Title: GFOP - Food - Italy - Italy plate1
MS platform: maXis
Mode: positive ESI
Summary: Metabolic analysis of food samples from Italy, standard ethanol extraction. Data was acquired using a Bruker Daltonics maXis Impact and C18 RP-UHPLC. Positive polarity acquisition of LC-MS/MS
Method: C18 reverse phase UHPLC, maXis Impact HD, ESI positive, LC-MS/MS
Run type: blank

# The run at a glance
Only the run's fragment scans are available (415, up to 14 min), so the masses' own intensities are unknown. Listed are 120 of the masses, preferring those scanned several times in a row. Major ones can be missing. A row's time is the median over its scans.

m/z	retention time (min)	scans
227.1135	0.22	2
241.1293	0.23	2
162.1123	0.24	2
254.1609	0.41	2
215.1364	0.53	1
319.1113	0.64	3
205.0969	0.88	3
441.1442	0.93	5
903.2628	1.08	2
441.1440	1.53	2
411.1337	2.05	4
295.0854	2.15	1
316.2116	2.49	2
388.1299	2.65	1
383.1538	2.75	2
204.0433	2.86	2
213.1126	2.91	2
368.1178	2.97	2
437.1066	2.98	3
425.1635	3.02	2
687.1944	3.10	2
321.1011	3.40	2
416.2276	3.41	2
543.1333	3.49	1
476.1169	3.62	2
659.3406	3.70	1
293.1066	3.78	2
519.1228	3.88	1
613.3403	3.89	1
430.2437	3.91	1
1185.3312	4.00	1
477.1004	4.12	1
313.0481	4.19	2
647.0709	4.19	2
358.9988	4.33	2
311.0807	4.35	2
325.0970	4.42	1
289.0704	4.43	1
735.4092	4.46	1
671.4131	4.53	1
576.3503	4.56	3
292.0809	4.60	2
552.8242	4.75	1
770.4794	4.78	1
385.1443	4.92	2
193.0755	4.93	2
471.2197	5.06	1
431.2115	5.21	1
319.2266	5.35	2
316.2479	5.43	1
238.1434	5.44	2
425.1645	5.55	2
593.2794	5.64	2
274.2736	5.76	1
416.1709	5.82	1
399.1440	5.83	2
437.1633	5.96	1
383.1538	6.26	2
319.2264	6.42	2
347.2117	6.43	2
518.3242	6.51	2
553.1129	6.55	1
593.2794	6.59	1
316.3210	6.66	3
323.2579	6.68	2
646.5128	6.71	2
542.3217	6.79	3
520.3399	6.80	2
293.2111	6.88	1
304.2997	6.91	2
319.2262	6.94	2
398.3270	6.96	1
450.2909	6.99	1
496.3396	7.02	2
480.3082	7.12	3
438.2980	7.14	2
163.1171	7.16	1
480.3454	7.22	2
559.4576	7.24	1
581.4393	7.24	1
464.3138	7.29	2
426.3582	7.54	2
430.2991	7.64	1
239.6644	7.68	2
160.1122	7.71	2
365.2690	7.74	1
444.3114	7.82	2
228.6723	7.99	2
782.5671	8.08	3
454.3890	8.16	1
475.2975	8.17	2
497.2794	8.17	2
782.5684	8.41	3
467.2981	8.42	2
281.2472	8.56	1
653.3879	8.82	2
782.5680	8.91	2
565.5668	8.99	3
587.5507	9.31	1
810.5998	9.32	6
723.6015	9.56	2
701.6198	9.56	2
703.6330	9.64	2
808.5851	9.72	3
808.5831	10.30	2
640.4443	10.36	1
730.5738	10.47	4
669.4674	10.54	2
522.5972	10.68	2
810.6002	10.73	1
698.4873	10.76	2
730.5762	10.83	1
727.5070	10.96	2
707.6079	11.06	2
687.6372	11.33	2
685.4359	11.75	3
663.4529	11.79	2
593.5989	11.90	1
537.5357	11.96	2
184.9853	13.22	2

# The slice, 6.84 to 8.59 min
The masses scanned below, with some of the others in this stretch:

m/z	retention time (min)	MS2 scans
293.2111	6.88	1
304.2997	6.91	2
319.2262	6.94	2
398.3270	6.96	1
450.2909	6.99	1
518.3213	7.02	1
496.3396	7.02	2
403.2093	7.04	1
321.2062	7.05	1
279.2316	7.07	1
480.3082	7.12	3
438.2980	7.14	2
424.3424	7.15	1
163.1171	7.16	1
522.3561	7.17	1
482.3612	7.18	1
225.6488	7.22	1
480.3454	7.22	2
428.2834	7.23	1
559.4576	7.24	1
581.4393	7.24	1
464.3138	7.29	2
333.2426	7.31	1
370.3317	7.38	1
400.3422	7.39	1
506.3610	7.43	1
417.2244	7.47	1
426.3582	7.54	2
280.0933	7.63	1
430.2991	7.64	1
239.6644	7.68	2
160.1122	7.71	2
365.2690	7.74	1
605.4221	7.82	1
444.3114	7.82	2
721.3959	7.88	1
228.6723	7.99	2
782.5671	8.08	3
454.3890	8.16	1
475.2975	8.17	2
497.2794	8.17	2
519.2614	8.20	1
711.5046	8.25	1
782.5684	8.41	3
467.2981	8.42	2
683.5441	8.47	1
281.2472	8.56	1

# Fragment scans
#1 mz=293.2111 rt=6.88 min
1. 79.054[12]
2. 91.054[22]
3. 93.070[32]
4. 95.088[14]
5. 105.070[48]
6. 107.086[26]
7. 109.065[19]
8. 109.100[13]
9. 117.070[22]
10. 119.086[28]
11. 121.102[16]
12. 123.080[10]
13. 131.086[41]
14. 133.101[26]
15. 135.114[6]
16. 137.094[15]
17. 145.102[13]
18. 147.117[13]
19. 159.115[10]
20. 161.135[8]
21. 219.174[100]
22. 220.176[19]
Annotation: Assigned ions: 219.174 C15H23O+, 133.101 C10H13+, 131.086 C10H11+, 119.086 C9H11+, 105.070 C8H9+, 93.070 C7H9+. The ion is C18H29O3+.

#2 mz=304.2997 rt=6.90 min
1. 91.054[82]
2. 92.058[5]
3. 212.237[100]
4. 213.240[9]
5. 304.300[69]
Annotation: Benzododecinium, CCCCCCCCCCCC[N+](C)(C)Cc1ccccc1 or a close isomer (C21H38N, [M]+). Class: Benzene and substituted derivatives.

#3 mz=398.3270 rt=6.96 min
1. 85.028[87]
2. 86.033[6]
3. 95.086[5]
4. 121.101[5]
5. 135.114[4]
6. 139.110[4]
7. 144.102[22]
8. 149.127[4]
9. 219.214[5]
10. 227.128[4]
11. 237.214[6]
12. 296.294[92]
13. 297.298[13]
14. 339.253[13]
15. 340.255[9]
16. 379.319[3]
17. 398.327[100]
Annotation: Fragments are those of a acylcarnitine. Mass fits CAR 16:1, C23H43NO4, as [M+H]+.

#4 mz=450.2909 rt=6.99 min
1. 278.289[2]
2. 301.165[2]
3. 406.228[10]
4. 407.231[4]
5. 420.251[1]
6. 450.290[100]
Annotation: Tentative composition C31H36N3+.

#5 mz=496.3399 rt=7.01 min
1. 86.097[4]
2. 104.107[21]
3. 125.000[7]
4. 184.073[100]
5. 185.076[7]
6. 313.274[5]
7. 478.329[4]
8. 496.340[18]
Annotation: Fragments: 184.073 C5H15NO4P+, 104.107 C5H14NO+. Lipid: LPC 16:0 (C24H50NO7P, [M+H]+). The spectrum gives chain length, not branching or attachment site.

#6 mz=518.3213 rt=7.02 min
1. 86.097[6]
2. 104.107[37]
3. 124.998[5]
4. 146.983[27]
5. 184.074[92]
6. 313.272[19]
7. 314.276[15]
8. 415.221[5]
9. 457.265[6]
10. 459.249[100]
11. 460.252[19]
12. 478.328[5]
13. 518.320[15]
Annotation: Comes out with scan 5, and the two masses fit one molecule, C24H50NO7P, as [M+H]+ there and [M+Na]+ here. Level 3: C24H50NO7P | [M+Na]+ | LPC 16:0 or isomer. The spectrum gives chain length, not branching or attachment site.

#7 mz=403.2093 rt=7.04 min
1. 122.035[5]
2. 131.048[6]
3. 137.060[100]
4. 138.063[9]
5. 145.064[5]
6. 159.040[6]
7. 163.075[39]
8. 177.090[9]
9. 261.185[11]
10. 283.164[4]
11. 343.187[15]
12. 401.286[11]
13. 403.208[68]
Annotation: Mass differences fit C2H4O2 to 343.187. Likely Diacetoxy-6-gingerdiol, CCCCCC(CC(CCc1ccc(O)c(OC)c1)OC(C)=O)OC(C)=O or a close isomer (C21H32O6, [M+Na]+).

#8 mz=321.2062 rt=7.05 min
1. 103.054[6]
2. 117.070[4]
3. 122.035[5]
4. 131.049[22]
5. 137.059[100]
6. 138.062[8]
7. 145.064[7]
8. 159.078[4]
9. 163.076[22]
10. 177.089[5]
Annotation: Assigned product ions: 163.076 C10H11O2+, 137.059 C8H9O2+, 131.049 C9H7O+. The ion is C19H29O4+.

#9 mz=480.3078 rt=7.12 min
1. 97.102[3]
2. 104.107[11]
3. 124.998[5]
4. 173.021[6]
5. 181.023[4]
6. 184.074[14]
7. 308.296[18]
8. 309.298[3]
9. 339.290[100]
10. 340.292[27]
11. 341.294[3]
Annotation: Mass differences fit C2H8NO4P to 339.290. The ion is C23H47NO7P+. Class: Glycerophospholipids. A better scan would help confirm this.

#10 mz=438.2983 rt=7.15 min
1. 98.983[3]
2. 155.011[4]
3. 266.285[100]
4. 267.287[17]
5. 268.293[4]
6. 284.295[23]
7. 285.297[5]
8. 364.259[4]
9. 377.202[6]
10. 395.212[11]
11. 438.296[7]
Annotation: Fragment formulas: 364.259 C18H39NO4P+, 284.295 C18H38NO+, 266.285 C18H36N+, 155.011 C3H8O5P+. C21H45NO6P+; most likely C21H44NO6P as [M+H]+. No structure assigned. Class: Glycerophospholipids.

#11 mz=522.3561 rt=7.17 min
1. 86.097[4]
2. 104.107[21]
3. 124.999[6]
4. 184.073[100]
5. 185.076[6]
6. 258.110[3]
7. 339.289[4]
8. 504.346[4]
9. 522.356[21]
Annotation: Level 3: LPC 18:1 | C26H52NO7P | [M+H]+. The chain is known only by its carbons and double bonds.

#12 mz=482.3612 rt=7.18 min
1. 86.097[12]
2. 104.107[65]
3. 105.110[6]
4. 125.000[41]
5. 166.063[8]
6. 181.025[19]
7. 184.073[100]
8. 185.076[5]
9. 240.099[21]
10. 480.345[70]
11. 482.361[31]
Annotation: Characteristic ions: 184.073 phosphocholine head group, 104.107 choline. Tentative: LPC O-16:0 (C24H52NO6P, [M+H]+). Branching and the place of the chain on the backbone are not determined.

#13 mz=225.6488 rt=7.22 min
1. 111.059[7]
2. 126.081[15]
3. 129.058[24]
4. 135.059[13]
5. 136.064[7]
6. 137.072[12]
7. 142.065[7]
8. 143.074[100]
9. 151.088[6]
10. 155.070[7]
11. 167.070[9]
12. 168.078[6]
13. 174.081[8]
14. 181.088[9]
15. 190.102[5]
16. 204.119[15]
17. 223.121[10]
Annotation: No confident formula. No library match.

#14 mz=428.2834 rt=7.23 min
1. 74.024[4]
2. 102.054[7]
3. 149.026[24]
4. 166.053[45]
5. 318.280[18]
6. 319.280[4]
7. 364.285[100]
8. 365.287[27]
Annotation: Assigned ions: 364.285 C22H38NO3+, 166.053 C5H12NO3S+. C23H42NO4S+; most likely C23H41NO4S as [M+H]+. No structure assigned.

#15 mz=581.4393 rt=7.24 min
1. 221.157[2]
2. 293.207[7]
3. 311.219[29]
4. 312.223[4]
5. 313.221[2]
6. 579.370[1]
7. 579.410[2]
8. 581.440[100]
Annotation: C32H62NaO7+; most likely C32H62O7 as [M+Na]+. No structure assigned.

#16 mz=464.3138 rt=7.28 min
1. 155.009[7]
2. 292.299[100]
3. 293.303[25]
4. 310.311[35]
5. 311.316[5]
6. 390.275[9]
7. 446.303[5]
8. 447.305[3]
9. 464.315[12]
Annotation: C23H47NO6P+; most likely C23H46NO6P as [M+H]+. No structure assigned.
Possible structures for C23H46NO6P [M+H]+ (probability): CCCCCC=CCC=CCCCCCCCCNCCOP(=O)(O)OCC(O)CO (in silico) 14%; none of these 86%

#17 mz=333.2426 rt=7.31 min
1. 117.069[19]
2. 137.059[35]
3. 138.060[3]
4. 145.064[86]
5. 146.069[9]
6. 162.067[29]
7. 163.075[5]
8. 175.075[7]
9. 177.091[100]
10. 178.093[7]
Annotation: Putatively 10-Gingerol (C21H34O4, [M+H-H2O]+): CCCCCCCCCC(O)CC(=O)CCc1ccc(O)c(OC)c1 The spectrum does not place double bonds or branches.

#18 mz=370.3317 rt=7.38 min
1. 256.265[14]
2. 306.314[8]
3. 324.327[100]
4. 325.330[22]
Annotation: C22H44NO3+; most likely C22H43NO3 as [M+H]+. No structure assigned.

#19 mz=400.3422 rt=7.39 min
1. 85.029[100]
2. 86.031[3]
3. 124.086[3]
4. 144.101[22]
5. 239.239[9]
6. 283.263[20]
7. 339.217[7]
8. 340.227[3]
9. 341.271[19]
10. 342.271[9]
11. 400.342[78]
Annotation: acylcarnitine; CAR 16:0; C23H45NO4; [M+H]+. Branching and the place of the chain on the backbone are not determined.

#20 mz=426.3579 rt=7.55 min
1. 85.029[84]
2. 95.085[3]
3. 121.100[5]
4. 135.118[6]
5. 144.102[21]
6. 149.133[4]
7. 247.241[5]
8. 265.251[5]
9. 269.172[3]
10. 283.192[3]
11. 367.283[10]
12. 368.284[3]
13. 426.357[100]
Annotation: [M+H]+ of CAR 18:1, C25H47NO4; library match, given at the level the spectrum supports. Double-bond position and branching are not determined.

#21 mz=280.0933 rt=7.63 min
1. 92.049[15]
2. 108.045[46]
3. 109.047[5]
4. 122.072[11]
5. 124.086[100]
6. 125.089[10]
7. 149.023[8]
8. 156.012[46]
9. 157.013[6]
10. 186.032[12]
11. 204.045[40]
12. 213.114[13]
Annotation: Small ions: 124.086 C6H10N3+, 108.045 C6H6NO+, 92.049 C6H6N+. No confident formula. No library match.

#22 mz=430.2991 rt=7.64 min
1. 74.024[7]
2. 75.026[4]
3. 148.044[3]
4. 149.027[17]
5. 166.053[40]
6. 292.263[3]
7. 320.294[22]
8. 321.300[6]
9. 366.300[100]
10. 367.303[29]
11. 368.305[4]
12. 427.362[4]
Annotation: C23H44NO4S+; most likely C23H43NO4S as [M+H]+. No structure assigned.

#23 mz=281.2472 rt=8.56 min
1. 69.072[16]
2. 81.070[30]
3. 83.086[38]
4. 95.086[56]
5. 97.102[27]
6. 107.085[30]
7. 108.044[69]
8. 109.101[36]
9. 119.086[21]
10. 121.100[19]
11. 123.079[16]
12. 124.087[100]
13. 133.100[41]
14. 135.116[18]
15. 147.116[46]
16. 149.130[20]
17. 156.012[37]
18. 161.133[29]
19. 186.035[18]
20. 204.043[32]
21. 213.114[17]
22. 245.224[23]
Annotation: The ion is C18H33O2+. A better scan would help confirm this.

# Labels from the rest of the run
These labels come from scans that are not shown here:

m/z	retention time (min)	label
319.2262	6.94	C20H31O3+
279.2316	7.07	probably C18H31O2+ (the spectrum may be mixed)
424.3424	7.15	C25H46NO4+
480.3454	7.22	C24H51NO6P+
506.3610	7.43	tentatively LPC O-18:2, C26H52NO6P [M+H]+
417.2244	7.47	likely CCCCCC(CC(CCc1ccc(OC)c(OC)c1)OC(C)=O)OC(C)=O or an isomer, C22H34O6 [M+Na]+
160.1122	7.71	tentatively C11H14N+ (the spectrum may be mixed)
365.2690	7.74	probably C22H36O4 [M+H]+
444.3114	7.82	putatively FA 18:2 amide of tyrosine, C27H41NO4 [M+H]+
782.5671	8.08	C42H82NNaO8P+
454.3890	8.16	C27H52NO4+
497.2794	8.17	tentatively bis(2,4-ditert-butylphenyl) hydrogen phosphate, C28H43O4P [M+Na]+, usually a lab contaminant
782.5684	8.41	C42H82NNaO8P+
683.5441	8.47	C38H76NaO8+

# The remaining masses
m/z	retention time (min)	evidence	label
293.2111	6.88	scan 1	C18H29O3+
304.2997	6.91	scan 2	Benzododecinium or an isomer, C21H38N [M]+, usually a lab contaminant
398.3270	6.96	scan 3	CAR 16:1, C23H43NO4 [M+H]+
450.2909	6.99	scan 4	tentatively C31H36N3+
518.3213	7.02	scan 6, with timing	probably [M+Na]+ of the molecule that gives 496.3396 (LPC 16:0)
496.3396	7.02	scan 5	LPC 16:0, C24H50NO7P [M+H]+
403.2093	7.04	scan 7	likely Diacetoxy-6-gingerdiol or an isomer, C21H32O6 [M+Na]+
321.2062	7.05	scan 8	C19H29O4+
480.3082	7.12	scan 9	probably C23H47NO7P+
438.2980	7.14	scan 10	probably C21H44NO6P [M+H]+
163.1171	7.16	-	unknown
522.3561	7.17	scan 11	LPC 18:1, C26H52NO7P [M+H]+
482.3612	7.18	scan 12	tentatively LPC O-16:0 or an isomer, C24H52NO6P [M+H]+
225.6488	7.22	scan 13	unknown
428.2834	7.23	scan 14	probably C23H41NO4S [M+H]+
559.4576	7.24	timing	probably [M+H]+ of the molecule that gives 581.4393 (C32H62O7)
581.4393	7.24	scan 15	probably C32H62O7 [M+Na]+
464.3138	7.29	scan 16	probably C23H46NO6P [M+H]+
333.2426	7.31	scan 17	putatively 10-Gingerol or an isomer, C21H34O4 [M+H-H2O]+
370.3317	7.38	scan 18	probably C22H43NO3 [M+H]+
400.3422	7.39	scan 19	CAR 16:0, C23H45NO4 [M+H]+
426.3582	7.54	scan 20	putatively CAR 18:1, C25H47NO4 [M+H]+
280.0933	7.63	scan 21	unknown
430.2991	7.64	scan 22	probably C23H43NO4S [M+H]+
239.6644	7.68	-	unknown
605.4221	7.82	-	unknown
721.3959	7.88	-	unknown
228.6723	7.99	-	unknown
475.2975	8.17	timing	probably [M+H]+ of the molecule that gives 497.2794 (C28H43O4P), usually a lab contaminant
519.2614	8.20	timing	probably [M+2Na-H]+ of the molecule that gives 497.2794 (C28H43O4P), usually a lab contaminant
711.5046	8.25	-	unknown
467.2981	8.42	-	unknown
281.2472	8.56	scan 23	probably C18H33O2+

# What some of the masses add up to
- At 7.02 min, 2 masses probably come from one molecule, LPC 16:0 (C24H50NO7P): 496.3396 [M+H]+ and 518.3213 [M+Na]+.
- At 7.24 min, 2 masses probably come from one molecule, C32H62O7: 581.4393 [M+Na]+ and 559.4576 [M+H]+.
- At 8.17 min, 3 masses probably come from one molecule, tentatively bis(2,4-ditert-butylphenyl) hydrogen phosphate (C28H43O4P), usually a lab contaminant: 497.2794 [M+Na]+, 475.2975 [M+H]+ and 519.2614 [M+2Na-H]+.